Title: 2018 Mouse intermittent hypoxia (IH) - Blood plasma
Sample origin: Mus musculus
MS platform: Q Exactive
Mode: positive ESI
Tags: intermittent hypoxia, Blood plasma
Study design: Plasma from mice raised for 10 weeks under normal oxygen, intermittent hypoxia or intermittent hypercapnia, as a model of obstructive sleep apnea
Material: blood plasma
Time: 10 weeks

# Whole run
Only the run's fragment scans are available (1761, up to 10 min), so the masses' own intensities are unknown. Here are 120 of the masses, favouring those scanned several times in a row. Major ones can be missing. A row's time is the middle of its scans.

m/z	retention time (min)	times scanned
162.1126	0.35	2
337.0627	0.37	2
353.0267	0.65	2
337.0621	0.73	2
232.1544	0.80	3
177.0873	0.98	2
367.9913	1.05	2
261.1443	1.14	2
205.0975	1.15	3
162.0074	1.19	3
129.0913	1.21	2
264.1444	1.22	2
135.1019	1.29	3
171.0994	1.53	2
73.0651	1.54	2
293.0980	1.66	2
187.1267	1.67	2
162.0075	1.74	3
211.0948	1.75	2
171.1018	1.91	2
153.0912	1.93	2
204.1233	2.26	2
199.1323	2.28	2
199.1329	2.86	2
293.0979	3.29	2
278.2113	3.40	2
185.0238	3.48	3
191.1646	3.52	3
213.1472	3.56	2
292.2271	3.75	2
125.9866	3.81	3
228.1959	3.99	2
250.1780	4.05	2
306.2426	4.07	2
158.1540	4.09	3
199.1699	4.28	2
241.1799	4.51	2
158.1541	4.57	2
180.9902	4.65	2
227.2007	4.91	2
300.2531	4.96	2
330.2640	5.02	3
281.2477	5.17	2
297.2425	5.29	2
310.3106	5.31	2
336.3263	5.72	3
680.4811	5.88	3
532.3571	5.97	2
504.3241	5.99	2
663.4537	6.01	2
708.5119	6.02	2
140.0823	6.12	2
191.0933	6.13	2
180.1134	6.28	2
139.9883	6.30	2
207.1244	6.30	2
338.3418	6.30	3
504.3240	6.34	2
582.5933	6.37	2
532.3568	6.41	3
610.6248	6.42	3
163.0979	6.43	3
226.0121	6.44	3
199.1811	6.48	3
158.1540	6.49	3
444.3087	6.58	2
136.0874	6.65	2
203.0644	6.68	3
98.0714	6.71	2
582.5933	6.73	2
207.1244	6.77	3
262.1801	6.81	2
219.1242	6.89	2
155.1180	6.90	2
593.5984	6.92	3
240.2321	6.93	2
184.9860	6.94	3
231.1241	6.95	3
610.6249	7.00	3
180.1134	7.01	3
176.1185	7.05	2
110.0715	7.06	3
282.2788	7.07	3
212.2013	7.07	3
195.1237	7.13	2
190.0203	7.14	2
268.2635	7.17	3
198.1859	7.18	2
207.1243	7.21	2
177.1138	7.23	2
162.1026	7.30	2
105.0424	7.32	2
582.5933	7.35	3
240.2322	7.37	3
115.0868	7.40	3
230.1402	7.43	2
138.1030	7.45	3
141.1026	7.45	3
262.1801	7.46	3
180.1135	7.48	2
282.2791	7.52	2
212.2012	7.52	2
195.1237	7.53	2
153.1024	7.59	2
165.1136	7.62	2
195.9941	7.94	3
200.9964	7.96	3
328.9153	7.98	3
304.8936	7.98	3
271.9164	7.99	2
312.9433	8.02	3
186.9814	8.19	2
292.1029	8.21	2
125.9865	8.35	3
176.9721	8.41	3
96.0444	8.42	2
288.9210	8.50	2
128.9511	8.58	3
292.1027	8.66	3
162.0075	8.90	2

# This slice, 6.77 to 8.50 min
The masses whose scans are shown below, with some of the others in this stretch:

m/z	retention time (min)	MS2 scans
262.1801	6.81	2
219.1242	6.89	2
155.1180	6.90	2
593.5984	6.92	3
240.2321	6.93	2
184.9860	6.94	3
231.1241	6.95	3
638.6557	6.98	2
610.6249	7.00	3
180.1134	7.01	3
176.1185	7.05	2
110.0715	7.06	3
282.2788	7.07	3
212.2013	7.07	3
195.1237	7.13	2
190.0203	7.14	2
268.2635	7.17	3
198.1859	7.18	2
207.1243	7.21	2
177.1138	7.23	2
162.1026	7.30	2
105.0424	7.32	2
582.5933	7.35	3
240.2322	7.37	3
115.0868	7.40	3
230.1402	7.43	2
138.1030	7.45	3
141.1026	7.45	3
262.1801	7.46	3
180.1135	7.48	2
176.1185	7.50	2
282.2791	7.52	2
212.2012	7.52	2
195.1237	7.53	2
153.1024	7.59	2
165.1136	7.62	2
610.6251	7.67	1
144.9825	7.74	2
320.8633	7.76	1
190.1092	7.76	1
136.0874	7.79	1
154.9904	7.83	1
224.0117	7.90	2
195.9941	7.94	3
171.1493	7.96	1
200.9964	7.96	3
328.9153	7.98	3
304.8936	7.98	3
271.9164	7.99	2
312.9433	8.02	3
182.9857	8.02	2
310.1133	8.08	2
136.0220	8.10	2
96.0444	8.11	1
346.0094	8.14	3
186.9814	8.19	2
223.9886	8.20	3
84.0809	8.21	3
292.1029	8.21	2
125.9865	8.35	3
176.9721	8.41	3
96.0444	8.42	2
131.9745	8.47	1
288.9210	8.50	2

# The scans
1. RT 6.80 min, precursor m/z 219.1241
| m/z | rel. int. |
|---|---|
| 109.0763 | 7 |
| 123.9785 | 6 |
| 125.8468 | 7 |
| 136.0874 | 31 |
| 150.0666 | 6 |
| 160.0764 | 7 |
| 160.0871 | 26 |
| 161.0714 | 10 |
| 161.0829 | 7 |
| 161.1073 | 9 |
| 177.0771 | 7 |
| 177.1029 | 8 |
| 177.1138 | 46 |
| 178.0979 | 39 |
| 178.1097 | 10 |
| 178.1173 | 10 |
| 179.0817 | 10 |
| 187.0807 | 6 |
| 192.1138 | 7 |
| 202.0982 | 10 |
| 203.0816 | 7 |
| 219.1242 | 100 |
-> Tentative composition C11H15N4O+. (p = 0.61).
Fragment ions: 109.0763 C6H9N2+ loss of C5H6N2O; 136.0874 C7H10N3+ loss of C4H5NO; 150.0666 C7H8N3O+ loss of C4H7N; 160.0764 C10H10NO+ loss of CH5N3; 160.0871 C9H10N3+ loss of C2H5NO; 161.0714 C9H9N2O+ loss of C2H6N2; 161.0829 C8H9N4+ loss of C3H6O; 161.1073 C10H13N2+ loss of CH2N2O; 177.0771 C8H9N4O+ loss of C3H6; 177.1029 C10H13N2O+ loss of CH2N2; 178.0979 C9H12N3O+ loss of C2H3N; 178.1097 C10H14N2O+•; 192.1138 C10H14N3O+ loss of HCN; 202.0982 C11H12N3O+ loss of NH3; 219.1242 precursor

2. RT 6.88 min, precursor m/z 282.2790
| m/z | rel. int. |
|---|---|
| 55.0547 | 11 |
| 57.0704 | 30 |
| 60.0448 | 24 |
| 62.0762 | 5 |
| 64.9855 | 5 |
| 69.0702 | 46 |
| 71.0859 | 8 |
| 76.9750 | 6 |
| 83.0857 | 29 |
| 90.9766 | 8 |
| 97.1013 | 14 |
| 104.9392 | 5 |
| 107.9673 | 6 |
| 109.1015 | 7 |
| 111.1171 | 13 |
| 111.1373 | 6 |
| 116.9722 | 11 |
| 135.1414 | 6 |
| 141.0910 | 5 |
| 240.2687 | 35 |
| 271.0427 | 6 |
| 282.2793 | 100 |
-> Ion formula C18H36NO+; adduct and structure open. (p = 1.00).
Possible structures (probability): N-[(E)-hexadec-2-enyl]acetamide, CCCCCCCCCCCCCC=CCNC(C)=O as [M+H]+: 0.44; N-[(2S,3R)-3-hydroxyhexadecan-2-yl]acetamide, CCCCCCCCCCCCCC(O)C(C)NC(C)=O as [M+H-H2O]+: 0.08; none of these: 0.48
Fragment ions: 55.0547 C4H7+; 57.0704 C4H9+; 60.0448 C2H6NO+; 69.0702 C5H9+; 71.0859 C5H11+; 83.0857 C6H11+ loss of C12H25NO; 97.1013 C7H13+ loss of C11H23NO; 109.1015 C8H13+ loss of C10H23NO; 111.1171 C8H15+ loss of C10H21NO; 240.2687 C16H34N+ loss of C2H2O; 282.2793 precursor

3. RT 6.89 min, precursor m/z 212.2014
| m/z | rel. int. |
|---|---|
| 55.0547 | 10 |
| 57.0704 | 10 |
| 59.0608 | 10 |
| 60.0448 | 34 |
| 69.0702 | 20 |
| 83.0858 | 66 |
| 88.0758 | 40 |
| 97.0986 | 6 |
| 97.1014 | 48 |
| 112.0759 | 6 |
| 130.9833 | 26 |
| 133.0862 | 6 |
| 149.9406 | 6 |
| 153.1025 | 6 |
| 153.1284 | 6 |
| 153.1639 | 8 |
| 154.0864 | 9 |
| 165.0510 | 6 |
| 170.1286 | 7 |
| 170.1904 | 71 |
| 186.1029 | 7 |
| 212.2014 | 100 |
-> Ion formula C13H26NO+; adduct and structure open. (p = 1.00).
Fragment ions: 55.0547 C4H7+ loss of C9H19NO; 57.0704 C4H9+ loss of C9H17NO; 60.0448 C2H6NO+ loss of C11H20; 69.0702 C5H9+ loss of C8H17NO; 83.0858 C6H11+ loss of C7H15NO; 88.0758 C4H10NO+ loss of C9H16; 97.1014 C7H13+ loss of C6H13NO; 112.0759 C6H10NO+ loss of C7H16; 153.1284 C10H17O+ loss of C3H9N; 153.1639 C11H21+ loss of C2H5NO; 170.1904 C11H24N+ loss of C2H2O; 212.2014 precursor

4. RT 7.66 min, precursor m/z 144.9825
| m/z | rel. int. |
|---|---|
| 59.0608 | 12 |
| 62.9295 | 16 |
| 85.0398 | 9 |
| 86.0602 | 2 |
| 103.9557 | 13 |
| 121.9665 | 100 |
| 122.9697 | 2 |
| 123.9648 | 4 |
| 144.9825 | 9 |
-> Reads as inorganic or metal-containing ion. (p = 0.80)

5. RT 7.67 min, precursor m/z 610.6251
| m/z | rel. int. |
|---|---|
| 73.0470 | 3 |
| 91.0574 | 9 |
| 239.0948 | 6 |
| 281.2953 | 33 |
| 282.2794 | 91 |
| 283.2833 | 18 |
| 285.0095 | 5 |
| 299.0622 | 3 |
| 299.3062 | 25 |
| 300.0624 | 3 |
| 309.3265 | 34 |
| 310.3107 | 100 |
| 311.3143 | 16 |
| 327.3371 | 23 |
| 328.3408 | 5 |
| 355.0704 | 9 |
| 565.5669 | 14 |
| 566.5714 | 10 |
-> Tentative composition C38H80N3O2+. This ion alone may not settle the call. (p = 0.79).
Fragment ions: 281.2953 C18H37N2+; 282.2794 C18H36NO+; 299.3062 C18H39N2O+; 309.3265 C20H41N2+; 310.3107 C20H40NO+; 327.3371 C20H43N2O+; 565.5669 C36H73N2O2+ loss of C2H7N

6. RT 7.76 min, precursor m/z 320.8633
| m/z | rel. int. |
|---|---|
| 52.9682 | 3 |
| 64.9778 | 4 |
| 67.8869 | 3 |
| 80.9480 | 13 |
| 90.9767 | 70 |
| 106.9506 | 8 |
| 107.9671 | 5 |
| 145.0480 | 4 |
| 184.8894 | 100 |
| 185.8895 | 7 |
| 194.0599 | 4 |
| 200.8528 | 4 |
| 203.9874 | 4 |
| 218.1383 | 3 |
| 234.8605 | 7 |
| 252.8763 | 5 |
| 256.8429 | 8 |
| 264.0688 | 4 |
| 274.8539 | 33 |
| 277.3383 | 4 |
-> Reads as inorganic or metal-containing ion. (p = 0.80)

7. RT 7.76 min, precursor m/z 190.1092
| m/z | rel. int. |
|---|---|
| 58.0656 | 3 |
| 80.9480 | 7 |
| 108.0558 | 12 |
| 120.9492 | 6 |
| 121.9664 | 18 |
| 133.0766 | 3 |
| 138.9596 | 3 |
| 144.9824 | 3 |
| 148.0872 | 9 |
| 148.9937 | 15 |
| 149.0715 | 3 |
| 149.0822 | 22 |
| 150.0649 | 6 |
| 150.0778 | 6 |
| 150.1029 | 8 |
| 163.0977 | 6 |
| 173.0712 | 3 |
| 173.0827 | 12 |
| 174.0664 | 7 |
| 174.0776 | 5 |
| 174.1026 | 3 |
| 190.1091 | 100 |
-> Tentative composition C9H12N5+.

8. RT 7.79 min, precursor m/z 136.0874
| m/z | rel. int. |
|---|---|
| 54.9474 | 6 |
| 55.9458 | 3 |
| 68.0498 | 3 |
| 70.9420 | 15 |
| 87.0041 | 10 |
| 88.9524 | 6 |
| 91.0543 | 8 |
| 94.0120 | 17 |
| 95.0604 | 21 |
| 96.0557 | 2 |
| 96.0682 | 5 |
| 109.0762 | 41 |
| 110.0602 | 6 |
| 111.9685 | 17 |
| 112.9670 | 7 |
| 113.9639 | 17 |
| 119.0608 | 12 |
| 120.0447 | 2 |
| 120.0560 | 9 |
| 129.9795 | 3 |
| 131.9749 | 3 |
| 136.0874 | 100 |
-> Tentative composition C7H10N3+. This spectrum alone may not be enough to confirm it.

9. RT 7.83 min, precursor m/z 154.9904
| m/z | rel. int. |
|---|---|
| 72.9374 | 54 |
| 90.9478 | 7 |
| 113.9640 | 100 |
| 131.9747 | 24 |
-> Reads as inorganic or metal-containing ion. (p = 0.80)

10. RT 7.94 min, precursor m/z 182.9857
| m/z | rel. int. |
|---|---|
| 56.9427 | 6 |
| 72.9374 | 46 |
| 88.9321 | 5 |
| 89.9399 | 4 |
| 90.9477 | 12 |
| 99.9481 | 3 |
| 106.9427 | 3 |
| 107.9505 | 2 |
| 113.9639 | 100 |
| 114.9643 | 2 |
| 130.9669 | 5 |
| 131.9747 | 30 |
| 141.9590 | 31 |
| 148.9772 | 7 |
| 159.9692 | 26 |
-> Reads as inorganic or metal-containing ion. (p = 0.80)

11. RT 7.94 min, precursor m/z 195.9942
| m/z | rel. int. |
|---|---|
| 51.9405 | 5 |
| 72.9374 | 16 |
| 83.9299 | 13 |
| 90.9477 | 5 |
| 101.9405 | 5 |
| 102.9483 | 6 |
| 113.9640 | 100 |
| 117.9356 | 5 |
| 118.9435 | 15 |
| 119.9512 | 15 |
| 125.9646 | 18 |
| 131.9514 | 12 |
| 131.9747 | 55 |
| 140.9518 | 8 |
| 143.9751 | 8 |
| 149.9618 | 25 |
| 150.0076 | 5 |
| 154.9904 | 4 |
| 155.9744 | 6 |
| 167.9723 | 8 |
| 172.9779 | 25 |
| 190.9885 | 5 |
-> Reads as inorganic or metal-containing ion. (p = 0.80)

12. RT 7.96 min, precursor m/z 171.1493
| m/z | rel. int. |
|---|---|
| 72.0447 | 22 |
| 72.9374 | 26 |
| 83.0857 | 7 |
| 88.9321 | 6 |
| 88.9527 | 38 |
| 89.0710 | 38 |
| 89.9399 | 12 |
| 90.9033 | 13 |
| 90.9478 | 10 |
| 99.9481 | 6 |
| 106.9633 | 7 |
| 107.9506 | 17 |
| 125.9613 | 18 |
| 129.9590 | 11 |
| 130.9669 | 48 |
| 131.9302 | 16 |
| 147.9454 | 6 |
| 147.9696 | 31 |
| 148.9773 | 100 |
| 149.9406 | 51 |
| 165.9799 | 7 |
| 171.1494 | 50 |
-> Tentative composition C9H19N2O+. This spectrum alone may not be enough to confirm it. Much of the strong signal is not assigned to this ion.

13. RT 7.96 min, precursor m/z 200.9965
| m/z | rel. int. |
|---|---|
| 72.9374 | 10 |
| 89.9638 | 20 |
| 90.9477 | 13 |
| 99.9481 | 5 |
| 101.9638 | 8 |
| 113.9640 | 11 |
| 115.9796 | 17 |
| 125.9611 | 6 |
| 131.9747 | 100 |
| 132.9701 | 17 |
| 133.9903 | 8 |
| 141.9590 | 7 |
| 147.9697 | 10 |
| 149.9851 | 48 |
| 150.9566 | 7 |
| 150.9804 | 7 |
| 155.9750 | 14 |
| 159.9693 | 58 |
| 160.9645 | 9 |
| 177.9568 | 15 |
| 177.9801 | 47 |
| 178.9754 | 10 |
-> Reads as inorganic or metal-containing ion. (p = 0.80)

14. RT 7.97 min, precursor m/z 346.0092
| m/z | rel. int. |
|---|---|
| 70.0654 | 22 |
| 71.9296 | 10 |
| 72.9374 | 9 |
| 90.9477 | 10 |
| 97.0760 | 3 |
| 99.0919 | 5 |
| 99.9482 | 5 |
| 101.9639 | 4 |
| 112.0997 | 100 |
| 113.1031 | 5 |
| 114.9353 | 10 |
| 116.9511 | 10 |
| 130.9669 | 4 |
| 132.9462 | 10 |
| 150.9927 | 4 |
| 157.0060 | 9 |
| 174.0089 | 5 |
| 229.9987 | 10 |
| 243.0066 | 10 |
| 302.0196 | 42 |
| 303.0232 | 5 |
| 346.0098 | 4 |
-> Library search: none. No confident formula. Mass differences fit CO2 to 302.0196. Fragments with one fitting formula: 70.0654 C4H8N+. Often a marker: 70.0654 (proline immonium); isomers are possible.

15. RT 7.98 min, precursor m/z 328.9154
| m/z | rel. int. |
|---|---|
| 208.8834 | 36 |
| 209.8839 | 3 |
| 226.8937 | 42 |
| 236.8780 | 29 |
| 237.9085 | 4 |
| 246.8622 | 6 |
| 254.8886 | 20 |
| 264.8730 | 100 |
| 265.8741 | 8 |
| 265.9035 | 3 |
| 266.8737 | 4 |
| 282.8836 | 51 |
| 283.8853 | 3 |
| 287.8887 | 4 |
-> Reads as inorganic or metal-containing ion. (p = 0.80)

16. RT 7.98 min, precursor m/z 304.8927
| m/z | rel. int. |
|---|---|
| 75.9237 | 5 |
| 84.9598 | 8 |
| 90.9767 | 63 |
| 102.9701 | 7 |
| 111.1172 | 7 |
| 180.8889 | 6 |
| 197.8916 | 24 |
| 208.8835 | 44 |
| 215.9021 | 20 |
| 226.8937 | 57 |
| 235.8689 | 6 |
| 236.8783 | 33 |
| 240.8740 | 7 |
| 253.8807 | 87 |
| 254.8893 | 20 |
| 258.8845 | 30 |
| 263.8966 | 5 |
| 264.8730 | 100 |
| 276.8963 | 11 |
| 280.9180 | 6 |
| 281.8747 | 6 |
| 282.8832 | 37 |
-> Reads as inorganic or metal-containing ion. (p = 0.80)

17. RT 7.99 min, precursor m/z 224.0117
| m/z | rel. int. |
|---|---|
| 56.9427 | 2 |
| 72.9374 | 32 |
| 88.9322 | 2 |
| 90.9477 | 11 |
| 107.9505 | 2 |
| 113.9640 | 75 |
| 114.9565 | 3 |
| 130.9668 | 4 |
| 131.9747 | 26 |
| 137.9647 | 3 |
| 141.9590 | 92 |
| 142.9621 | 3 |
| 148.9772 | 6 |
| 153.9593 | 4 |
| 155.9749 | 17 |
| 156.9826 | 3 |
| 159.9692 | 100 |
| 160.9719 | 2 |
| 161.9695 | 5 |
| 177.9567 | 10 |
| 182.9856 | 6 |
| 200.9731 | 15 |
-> Reads as inorganic or metal-containing ion. (p = 0.80)

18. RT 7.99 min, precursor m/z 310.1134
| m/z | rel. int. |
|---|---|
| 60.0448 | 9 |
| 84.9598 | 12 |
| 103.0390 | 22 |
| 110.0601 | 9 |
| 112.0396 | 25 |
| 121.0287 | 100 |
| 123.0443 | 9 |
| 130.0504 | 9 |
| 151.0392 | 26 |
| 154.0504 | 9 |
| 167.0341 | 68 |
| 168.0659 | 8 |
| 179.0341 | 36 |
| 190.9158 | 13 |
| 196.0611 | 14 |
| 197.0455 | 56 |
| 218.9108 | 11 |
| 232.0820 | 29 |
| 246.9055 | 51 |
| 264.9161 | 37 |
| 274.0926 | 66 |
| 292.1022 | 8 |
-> Likely N-acetylneuraminate, CC(=O)NC1C(O)CC(O)(C(=O)O)OC1C(O)C(O)CO or a close isomer (C11H19NO9, [M+H]+). (p = 0.83). Class: Organooxygen compounds.
Possible structures for C11H19NO9 [M+H]+ (probability): N-acetylneuraminate, CC(=O)NC1C(O)CC(O)(C(=O)O)OC1C(O)C(O)CO: 0.27; Aceneuramic acid, CC(=O)NC(C(O)CC(=O)C(=O)O)C(O)C(O)C(O)CO: 0.06; CC(=O)NC1C(O)CC(O)(C(=O)O)OC(CO)C(O)C1O: 0.05; none of these: 0.62
Fragment ions: 60.0448 C2H6NO+; 103.0390 C4H7O3+; 110.0601 C6H8NO+; 112.0396 C5H6NO2+ loss of C6H14O7; 121.0287 C7H5O2+; 123.0443 C7H7O2+; 130.0504 C5H8NO3+ loss of C6H12O6; 151.0392 C8H7O3+; 154.0504 C7H8NO3+; 167.0341 C8H7O4+; 168.0659 C8H10NO3+; 179.0341 C9H7O4+; 196.0611 C9H10NO4+; 197.0455 C9H9O5+; 232.0820 C9H14NO6+ loss of C2H6O3; 274.0926 C11H16NO7+ loss of 2 H2O; 292.1022 C11H18NO8+ loss of H2O

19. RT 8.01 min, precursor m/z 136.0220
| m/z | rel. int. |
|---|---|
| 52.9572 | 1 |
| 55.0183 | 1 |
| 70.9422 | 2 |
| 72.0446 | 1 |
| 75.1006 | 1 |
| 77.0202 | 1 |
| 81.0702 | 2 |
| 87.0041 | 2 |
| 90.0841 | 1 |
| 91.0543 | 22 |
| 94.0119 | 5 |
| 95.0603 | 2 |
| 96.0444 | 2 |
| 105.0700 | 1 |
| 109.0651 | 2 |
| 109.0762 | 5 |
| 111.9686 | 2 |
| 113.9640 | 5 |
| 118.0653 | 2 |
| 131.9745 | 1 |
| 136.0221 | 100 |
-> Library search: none. No confident formula. Mass differences fit C2H2O to 94.0119.

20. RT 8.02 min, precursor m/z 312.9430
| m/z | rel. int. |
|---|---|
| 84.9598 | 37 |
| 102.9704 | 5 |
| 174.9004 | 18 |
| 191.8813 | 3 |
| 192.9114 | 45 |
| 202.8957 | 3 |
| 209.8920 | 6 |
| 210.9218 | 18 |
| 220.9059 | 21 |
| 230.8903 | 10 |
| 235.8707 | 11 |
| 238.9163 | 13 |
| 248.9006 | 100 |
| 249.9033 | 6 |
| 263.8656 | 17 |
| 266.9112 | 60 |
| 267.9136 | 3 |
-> Reads as inorganic or metal-containing ion. (p = 0.80)

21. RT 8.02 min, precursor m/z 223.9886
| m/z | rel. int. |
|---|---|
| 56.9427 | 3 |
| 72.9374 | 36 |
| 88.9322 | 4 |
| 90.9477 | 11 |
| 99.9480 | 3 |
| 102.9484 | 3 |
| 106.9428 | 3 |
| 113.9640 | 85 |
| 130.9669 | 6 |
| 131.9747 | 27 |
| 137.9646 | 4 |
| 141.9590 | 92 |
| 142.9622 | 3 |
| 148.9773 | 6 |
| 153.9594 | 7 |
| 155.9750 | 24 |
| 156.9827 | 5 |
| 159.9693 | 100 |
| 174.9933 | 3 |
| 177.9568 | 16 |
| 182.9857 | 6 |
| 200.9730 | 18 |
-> Reads as inorganic or metal-containing ion. (p = 0.80)

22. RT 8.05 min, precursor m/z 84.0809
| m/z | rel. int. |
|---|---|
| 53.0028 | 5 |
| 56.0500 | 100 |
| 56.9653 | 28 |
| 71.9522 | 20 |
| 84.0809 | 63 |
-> Ion formula C5H10N+; adduct and structure open. This scan alone may not settle the call. (p = 0.97).
Possible structures for C5H11NO [M+H-H2O]+ (probability): N-Butylformamide, CCCCNC=O: 0.08; Pentanamide, CCCCC(N)=O: 0.04; N-Isobutylformamide, CC(C)CNC=O: 0.03; Diethylformamide, CCN(C=O)CC: 0.03; none of these: 0.82
Fragment ions: 56.0500 C3H6N+ loss of C2H4; 84.0809 precursor

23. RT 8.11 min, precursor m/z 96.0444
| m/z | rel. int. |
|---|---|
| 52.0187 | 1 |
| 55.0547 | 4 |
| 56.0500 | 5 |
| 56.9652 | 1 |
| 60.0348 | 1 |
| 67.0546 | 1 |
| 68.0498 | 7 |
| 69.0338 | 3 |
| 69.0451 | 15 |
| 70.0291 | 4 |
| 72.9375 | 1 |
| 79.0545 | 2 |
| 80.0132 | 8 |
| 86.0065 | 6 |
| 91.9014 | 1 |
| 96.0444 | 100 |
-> Ion C5H6NO+, likely [M+H]+ of C5H5NO; structure open.

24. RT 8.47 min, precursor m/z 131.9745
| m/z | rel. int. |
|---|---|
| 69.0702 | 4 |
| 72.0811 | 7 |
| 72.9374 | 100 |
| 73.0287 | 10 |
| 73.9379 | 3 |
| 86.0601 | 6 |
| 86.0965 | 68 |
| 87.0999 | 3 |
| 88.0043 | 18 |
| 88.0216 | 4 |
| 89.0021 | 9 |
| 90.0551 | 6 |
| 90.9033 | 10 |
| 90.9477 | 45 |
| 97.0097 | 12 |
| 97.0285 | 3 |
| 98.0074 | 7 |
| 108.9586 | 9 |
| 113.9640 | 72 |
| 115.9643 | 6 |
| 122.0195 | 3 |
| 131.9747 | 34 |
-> Reads as iron adduct ion (FeC2H6NO2+). (p = 0.97)

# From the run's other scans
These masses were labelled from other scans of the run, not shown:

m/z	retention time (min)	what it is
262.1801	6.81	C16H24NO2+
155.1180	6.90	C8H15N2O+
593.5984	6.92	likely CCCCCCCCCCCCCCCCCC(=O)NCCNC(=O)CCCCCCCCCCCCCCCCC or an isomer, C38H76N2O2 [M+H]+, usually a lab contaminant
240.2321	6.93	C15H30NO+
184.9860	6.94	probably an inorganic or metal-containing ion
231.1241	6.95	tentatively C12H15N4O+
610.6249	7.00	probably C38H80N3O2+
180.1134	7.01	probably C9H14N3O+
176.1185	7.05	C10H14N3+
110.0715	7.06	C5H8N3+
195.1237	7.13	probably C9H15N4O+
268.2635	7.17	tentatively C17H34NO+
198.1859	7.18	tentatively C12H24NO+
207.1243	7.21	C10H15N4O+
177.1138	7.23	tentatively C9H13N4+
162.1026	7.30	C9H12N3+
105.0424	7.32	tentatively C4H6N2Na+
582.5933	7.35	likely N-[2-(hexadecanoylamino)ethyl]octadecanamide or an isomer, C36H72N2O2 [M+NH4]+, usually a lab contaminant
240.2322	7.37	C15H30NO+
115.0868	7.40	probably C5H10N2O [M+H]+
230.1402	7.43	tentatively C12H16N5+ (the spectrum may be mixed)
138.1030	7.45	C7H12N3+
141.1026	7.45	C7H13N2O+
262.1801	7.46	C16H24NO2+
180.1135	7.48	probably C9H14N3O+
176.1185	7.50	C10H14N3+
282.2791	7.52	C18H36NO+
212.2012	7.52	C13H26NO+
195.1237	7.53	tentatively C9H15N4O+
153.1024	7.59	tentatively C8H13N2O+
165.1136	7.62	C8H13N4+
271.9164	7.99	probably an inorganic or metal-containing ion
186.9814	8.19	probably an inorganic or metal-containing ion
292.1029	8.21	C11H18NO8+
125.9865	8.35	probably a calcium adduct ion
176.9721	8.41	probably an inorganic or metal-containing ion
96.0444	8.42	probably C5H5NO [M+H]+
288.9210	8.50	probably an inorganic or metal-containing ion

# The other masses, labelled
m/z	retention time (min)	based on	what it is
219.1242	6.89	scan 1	tentatively C11H15N4O+
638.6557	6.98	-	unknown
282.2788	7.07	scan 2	C18H36NO+
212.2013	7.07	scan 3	C13H26NO+
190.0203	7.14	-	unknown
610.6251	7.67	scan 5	tentatively C38H80N3O2+
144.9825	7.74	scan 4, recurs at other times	probably an inorganic or metal-containing ion (perhaps background, or a peak's tail)
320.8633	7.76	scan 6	probably an inorganic or metal-containing ion
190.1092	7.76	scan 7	tentatively C9H12N5+
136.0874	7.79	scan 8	tentatively C7H10N3+
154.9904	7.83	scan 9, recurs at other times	probably an inorganic or metal-containing ion (perhaps background, or a peak's tail)
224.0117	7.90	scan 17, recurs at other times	probably an inorganic or metal-containing ion (perhaps background, or a peak's tail)
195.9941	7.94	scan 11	probably an inorganic or metal-containing ion
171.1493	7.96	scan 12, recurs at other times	tentatively C9H19N2O+ (the spectrum may be mixed) (perhaps background, or a peak's tail)
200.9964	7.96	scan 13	probably an inorganic or metal-containing ion
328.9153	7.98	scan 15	probably an inorganic or metal-containing ion
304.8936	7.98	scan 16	probably an inorganic or metal-containing ion
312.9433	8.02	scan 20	probably an inorganic or metal-containing ion
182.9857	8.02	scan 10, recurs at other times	probably an inorganic or metal-containing ion (perhaps background, or a peak's tail)
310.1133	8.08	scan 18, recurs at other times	likely N-acetylneuraminate or an isomer, C11H19NO9 [M+H]+ (perhaps background, or a peak's tail)
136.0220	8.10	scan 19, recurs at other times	unknown (perhaps background, or a peak's tail)
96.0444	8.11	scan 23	probably C5H5NO [M+H]+
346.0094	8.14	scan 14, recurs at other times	unknown (perhaps background, or a peak's tail)
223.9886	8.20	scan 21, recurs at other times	probably an inorganic or metal-containing ion (perhaps background, or a peak's tail)
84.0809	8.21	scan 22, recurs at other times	probably C5H10N+ (perhaps background, or a peak's tail)
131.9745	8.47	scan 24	probably an iron adduct ion